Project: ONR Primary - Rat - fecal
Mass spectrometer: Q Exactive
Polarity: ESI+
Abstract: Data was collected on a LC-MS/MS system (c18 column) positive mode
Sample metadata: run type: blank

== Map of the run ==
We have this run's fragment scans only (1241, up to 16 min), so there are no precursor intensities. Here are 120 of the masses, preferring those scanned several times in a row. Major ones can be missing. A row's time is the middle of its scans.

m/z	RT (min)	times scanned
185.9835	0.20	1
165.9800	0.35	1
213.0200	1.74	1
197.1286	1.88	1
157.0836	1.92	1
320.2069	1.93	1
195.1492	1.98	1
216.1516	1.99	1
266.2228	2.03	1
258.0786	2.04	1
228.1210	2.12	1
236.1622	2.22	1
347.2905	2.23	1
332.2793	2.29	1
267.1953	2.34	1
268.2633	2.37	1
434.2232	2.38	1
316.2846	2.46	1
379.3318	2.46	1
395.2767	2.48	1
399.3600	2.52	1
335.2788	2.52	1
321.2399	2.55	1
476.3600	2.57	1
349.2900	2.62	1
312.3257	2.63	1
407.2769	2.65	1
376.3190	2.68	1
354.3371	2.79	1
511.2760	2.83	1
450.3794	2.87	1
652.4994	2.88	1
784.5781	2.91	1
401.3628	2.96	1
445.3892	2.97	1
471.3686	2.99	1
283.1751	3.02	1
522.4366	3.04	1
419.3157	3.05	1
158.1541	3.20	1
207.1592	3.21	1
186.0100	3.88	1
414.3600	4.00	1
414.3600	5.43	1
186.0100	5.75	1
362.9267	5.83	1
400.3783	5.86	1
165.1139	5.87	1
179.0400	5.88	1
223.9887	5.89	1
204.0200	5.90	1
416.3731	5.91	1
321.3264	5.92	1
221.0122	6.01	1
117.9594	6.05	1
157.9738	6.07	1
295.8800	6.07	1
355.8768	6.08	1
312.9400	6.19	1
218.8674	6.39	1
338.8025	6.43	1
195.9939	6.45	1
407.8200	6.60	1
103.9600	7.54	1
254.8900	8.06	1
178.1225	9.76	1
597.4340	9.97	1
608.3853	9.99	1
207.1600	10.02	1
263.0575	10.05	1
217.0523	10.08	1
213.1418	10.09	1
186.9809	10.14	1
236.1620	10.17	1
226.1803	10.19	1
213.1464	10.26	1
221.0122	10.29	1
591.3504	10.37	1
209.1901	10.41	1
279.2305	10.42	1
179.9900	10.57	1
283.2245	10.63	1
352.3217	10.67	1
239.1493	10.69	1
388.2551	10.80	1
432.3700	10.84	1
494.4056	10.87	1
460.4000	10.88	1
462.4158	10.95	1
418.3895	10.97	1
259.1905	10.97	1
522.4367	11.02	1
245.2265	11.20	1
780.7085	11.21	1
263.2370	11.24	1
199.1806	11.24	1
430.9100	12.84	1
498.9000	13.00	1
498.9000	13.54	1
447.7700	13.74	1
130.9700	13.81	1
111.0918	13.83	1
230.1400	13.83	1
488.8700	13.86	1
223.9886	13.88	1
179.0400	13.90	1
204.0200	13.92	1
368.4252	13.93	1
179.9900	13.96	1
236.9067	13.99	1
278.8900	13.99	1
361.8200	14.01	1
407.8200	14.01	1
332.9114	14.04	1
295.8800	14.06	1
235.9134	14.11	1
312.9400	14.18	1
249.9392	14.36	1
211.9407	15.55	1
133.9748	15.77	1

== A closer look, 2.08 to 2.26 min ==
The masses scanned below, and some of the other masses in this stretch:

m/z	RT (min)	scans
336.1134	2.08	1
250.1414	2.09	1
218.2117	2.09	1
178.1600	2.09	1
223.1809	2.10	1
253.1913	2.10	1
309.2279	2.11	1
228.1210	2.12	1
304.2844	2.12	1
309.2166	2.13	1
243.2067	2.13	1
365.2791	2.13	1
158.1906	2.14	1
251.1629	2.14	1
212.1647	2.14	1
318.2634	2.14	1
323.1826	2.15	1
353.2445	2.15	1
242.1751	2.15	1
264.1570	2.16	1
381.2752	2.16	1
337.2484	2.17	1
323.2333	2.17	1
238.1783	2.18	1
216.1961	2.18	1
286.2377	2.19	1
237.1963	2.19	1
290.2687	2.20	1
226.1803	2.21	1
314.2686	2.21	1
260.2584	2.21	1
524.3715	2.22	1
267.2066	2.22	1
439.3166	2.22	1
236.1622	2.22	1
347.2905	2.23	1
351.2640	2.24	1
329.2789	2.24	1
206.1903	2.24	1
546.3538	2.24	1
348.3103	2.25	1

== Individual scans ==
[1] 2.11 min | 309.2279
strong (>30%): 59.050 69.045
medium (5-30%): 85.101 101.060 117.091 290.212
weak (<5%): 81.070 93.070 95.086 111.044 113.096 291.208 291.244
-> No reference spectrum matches. Tentative formulas, best first: C16H29N4O2+ 0.17. Fragments with one fitting formula: 117.091 C6H13O2+, 101.060 C5H9O2+, 85.101 C6H13+, 69.045 C3H5N2+, 59.050 C3H7O+.

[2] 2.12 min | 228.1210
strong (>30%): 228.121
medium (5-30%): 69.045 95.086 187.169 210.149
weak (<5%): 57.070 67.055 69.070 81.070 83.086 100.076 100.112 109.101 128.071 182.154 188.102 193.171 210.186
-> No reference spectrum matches. Formula: undetermined. Fragments with one fitting formula: 109.101 C8H13+, 100.112 C6H14N+, 100.076 C5H10NO+, 83.086 C6H11+, 69.070 C5H9+, 69.045 C3H5N2+, 57.070 C4H9+.

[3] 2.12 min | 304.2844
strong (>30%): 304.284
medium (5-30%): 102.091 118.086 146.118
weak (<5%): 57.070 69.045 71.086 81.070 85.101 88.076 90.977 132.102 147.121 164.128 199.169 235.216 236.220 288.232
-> The ion is C17H38NO3+.
Assigned peaks:
  304.284 C17H38NO3+ (precursor)
  164.128 C7H18NO3+
  146.118 C7H16NO2+
  132.102 C6H14NO2+
  118.086 C5H12NO2+
  102.091 C5H12NO+
  88.076 C4H10NO+
  85.101 C6H13+
  71.086 C5H11+
  57.070 C4H9+

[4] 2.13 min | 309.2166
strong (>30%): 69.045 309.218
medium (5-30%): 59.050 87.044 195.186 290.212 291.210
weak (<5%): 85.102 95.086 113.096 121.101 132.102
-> Tentative composition C17H29N2O3+.
Assigned peaks:
  309.218 C17H29N2O3+ (precursor)
  195.186 C12H23N2+
  95.086 C7H11+
  87.044 C4H7O2+
  69.045 C3H5N2+
  59.050 C3H7O+
Candidates for C17H28N2O3 [M+H]+, with the chance of each:
  0.10 CC(C)(C)OC(=O)NC=CC(=N)OCCC(C1CC1)C1CC1
  0.05 CC(C)(C)OC(=O)N=CC=C(N)OCCC(C1CC1)C1CC1
  0.85 none of these

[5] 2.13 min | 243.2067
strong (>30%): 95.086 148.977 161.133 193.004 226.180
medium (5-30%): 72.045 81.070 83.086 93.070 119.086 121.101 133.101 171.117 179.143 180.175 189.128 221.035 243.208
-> Tentative composition C13H27N2O2+.
Assigned peaks:
  243.208 C13H27N2O2+ (precursor)
  226.180 C13H24NO2+
  180.175 C12H22N+
  179.143 C12H19O+
  161.133 C12H17+
  133.101 C10H13+
  121.101 C9H13+
  119.086 C9H11+
  95.086 C7H11+
  93.070 C7H9+
  83.086 C6H11+
  81.070 C6H9+
  72.045 C3H6NO+

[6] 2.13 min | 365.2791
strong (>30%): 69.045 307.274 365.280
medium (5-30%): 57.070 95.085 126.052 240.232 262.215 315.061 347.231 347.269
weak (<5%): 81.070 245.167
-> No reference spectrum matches. Formula: undetermined. Fragments with one fitting formula: 95.085 C7H11+, 81.070 C6H9+, 69.045 C3H5N2+, 57.070 C4H9+.

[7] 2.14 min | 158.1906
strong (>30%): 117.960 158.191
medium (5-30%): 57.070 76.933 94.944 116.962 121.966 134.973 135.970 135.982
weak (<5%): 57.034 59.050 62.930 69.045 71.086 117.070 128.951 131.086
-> Tentative composition C10H24N+.

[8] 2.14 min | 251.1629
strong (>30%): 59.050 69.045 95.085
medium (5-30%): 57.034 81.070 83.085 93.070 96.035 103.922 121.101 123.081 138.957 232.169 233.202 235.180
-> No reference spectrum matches. Formula: undetermined. Fragments with one fitting formula: 123.081 C8H11O+, 121.101 C9H13+, 95.085 C7H11+, 93.070 C7H9+, 83.085 C6H11+, 81.070 C6H9+, 59.050 C3H7O+, 57.034 C3H5O+.

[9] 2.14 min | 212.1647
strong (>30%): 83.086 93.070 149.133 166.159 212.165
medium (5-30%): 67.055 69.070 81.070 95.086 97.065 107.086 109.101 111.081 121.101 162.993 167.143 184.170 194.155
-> The ion is C12H22NO2+.
Assigned peaks:
  212.165 C12H22NO2+ (precursor)
  194.155 C12H20NO+
  184.170 C11H22NO+
  167.143 C11H19O+
  166.159 C11H20N+
  149.133 C11H17+
  121.101 C9H13+
  111.081 C7H11O+
  109.101 C8H13+
  107.086 C8H11+
  97.065 C6H9O+
  95.086 C7H11+
  93.070 C7H9+
  83.086 C6H11+
  81.070 C6H9+
  69.070 C5H9+
  67.055 C5H7+

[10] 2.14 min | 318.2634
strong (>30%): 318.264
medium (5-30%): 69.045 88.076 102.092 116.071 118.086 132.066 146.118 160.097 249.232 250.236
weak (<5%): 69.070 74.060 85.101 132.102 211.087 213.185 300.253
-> Tentative composition C17H36NO4+.
Assigned peaks:
  318.264 C17H36NO4+ (precursor)
  300.253 C17H34NO3+
  213.185 C13H25O2+
  160.097 C7H14NO3+
  146.118 C7H16NO2+
  132.102 C6H14NO2+
  132.066 C5H10NO3+
  118.086 C5H12NO2+
  116.071 C5H10NO2+
  102.092 C5H12NO+
  88.076 C4H10NO+
  85.101 C6H13+
  74.060 C3H8NO+
  69.070 C5H9+

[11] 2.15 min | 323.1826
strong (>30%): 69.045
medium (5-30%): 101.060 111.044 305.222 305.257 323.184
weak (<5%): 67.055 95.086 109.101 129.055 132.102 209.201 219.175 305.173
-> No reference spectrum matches. Tentative formulas, best first: C14H23N6O3+ 0.73. Top candidate: [M+H]+ of C14H22N6O3. If C14H23N6O3+: assigned ions: 305.173 C14H21N6O2+, 129.055 C6H9O3+, 111.044 C6H7O2+, 101.060 C5H9O2+, 95.086 C7H11+, 69.045 C3H5N2+.

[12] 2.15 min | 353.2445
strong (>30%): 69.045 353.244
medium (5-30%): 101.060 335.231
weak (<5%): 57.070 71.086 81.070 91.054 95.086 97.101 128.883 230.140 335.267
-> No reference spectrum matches. Tentative formulas, best first: C19H33N2O4+ 0.79. Top candidate: [M+H]+ of C19H32N2O4. If C19H33N2O4+: assigned product ions: 101.060 C5H9O2+, 95.086 C7H11+, 81.070 C6H9+, 69.045 C3H5N2+.

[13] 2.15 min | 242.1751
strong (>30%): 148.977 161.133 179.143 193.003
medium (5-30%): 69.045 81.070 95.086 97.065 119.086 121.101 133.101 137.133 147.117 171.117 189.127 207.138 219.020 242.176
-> Tentative composition C13H24NO3+.
Assigned peaks:
  242.176 C13H24NO3+ (precursor)
  207.138 C13H19O2+
  189.127 C13H17O+
  179.143 C12H19O+
  171.117 C13H15+
  161.133 C12H17+
  147.117 C11H15+
  137.133 C10H17+
  133.101 C10H13+
  121.101 C9H13+
  119.086 C9H11+
  97.065 C6H9O+
  95.086 C7H11+
  81.070 C6H9+

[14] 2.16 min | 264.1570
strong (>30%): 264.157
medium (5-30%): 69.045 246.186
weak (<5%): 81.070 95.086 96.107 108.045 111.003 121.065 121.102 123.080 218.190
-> Tentative composition C13H23NNaO3+. Another ion of the same compound would help confirm this.

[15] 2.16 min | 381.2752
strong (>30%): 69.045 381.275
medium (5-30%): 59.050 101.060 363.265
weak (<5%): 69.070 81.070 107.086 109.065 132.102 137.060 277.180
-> Likely formula C21H36N2O4 ([M+H]+, ion C21H37N2O4+).
Assigned peaks:
  381.275 C21H37N2O4+ (precursor)
  363.265 C21H35N2O3+
  101.060 C5H9O2+
  69.045 C3H5N2+
  59.050 C3H7O+

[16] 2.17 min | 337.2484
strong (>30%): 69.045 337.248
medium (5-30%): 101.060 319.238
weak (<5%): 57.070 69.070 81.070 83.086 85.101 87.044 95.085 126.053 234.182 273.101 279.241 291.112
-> The ion is C19H33N2O3+.
Assigned peaks:
  337.248 C19H33N2O3+ (precursor)
  319.238 C19H31N2O2+
  101.060 C5H9O2+
  69.045 C3H5N2+

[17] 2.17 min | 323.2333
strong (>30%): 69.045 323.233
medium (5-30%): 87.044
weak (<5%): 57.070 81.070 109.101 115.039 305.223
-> Tentative composition C18H31N2O3+.
Assigned peaks:
  323.233 C18H31N2O3+ (precursor)
  87.044 C4H7O2+
  69.045 C3H5N2+
  57.070 C4H9+

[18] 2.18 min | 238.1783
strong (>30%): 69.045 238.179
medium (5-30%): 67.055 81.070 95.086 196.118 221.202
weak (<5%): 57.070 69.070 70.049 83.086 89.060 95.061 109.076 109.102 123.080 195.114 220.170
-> Tentative composition C12H25NNaO2+. Another ion of the same compound would help confirm this.

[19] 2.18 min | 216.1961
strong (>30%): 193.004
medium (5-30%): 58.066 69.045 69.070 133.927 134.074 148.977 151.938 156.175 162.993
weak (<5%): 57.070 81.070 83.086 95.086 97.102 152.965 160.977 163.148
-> Tentative composition C12H26NO2+. Much of the strong signal is not assigned to this ion.

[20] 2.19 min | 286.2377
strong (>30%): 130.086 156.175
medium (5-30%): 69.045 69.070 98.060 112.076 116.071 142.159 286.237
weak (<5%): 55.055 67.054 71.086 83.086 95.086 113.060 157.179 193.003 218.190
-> The ion is C16H32NO3+.
Assigned peaks:
  286.237 C16H32NO3+ (precursor)
  156.175 C10H22N+
  142.159 C9H20N+
  130.086 C6H12NO2+
  116.071 C5H10NO2+
  112.076 C6H10NO+
  98.060 C5H8NO+
  83.086 C6H11+
  69.070 C5H9+

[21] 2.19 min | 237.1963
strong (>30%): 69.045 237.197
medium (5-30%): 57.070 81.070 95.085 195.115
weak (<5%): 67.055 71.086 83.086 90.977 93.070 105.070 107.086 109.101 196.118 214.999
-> Likely formula C14H24N2O ([M+H]+, ion C14H25N2O+).
Assigned peaks:
  237.197 C14H25N2O+ (precursor)
  95.085 C7H11+
  81.070 C6H9+
  69.045 C3H5N2+
  57.070 C4H9+

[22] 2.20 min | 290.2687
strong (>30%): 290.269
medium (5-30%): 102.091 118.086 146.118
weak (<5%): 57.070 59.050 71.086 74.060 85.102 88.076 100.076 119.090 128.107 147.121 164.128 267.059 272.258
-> Likely formula C16H35NO3 ([M+H]+, ion C16H36NO3+). Class: Organonitrogen compounds.
Assigned peaks:
  290.269 C16H36NO3+ (precursor)
  164.128 C7H18NO3+
  146.118 C7H16NO2+
  118.086 C5H12NO2+
  102.091 C5H12NO+
  85.102 C6H13+
  74.060 C3H8NO+
  71.086 C5H11+
Candidates for C16H35NO3 [M+H]+, with the chance of each:
  0.41 2-[2-hydroxyethyl(3-nonoxypropyl)amino]ethanol, CCCCCCCCCOCCCN(CCO)CCO
  0.03 CC(C)CCCCCCOCCCN(CCO)CCO (in silico)
  0.56 none of these

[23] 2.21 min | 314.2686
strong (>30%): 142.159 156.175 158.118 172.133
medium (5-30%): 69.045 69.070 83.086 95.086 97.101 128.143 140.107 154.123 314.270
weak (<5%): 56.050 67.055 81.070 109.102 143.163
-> The ion is C18H36NO3+.
Assigned peaks:
  314.270 C18H36NO3+ (precursor)
  172.133 C9H18NO2+
  158.118 C8H16NO2+
  156.175 C10H22N+
  154.123 C9H16NO+
  142.159 C9H20N+
  140.107 C8H14NO+
  128.143 C8H18N+
  97.101 C7H13+
  95.086 C7H11+
  83.086 C6H11+
  69.070 C5H9+

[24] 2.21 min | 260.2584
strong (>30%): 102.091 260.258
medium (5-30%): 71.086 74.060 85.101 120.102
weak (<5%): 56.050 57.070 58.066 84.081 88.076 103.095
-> Likely formula C15H33NO2 ([M+H]+, ion C15H34NO2+).
Assigned peaks:
  260.258 C15H34NO2+ (precursor)
  120.102 C5H14NO2+
  102.091 C5H12NO+
  85.101 C6H13+
  84.081 C5H10N+
  74.060 C3H8NO+
  71.086 C5H11+
  57.070 C4H9+
  56.050 C3H6N+

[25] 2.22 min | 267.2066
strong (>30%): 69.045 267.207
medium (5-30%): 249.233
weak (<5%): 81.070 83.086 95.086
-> Likely formula C15H26N2O2 ([M+H]+, ion C15H27N2O2+).
Assigned peaks:
  267.207 C15H27N2O2+ (precursor)
  95.086 C7H11+
  81.070 C6H9+
  69.045 C3H5N2+
Candidates for C15H26N2O2 [M+H]+, with the chance of each:
  0.41 12-imidazol-1-yldodecanoic acid, O=C(O)CCCCCCCCCCCn1ccnc1
  0.59 none of these

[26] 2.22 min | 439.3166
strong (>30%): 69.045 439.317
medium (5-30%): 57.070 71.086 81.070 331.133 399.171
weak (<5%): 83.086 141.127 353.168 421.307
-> Tentative composition C24H43N2O5+.
Assigned peaks:
  439.317 C24H43N2O5+ (precursor)
  83.086 C6H11+
  81.070 C6H9+
  71.086 C5H11+
  69.045 C3H5N2+
  57.070 C4H9+

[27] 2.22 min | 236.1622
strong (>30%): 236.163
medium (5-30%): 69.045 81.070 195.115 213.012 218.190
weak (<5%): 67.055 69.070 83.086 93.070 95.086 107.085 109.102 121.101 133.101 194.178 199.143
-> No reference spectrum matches. Formula: undetermined. Fragments with one fitting formula: 109.102 C8H13+, 95.086 C7H11+, 83.086 C6H11+, 81.070 C6H9+, 69.070 C5H9+, 67.055 C5H7+.

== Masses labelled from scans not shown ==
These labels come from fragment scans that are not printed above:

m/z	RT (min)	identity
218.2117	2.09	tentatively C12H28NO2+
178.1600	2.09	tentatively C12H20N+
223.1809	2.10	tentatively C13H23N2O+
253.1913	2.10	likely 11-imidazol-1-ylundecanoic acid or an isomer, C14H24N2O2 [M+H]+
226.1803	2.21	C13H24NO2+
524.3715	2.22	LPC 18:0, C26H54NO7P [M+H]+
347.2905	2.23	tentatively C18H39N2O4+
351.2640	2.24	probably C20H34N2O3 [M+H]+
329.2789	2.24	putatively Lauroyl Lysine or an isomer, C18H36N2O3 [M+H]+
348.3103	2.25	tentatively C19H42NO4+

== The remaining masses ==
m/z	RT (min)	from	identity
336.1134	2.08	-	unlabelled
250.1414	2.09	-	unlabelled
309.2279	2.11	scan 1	unlabelled
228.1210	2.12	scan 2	unlabelled
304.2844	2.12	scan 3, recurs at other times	C17H38NO3+ (perhaps background, or a peak's tail)
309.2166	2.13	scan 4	tentatively C17H29N2O3+
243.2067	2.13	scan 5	tentatively C13H27N2O2+
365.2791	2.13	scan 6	unlabelled
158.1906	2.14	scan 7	tentatively C10H24N+
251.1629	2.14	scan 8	unlabelled
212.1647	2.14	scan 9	C12H22NO2+
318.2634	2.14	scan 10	tentatively C17H36NO4+
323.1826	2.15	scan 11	unlabelled
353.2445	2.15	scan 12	unlabelled
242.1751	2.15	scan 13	tentatively C13H24NO3+
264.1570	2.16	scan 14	tentatively C13H23NNaO3+
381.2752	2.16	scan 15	probably C21H36N2O4 [M+H]+
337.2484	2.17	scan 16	C19H33N2O3+
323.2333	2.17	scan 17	tentatively C18H31N2O3+
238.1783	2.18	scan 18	tentatively C12H25NNaO2+
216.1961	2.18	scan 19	tentatively C12H26NO2+ (the spectrum may be mixed)
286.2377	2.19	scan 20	C16H32NO3+
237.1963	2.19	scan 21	probably C14H24N2O [M+H]+
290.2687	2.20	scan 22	probably C16H35NO3 [M+H]+
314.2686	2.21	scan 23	C18H36NO3+
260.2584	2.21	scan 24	probably C15H33NO2 [M+H]+
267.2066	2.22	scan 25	probably C15H26N2O2 [M+H]+
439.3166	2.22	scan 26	tentatively C24H43N2O5+
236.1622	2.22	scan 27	unlabelled
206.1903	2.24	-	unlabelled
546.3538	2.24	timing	probably [M+Na]+ of the molecule that gives 524.3715 (LPC 18:0)

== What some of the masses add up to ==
- At 2.22 min, 2 masses probably come from one molecule, LPC 18:0 (C26H54NO7P): 524.3715 [M+H]+ and 546.3538 [M+Na]+.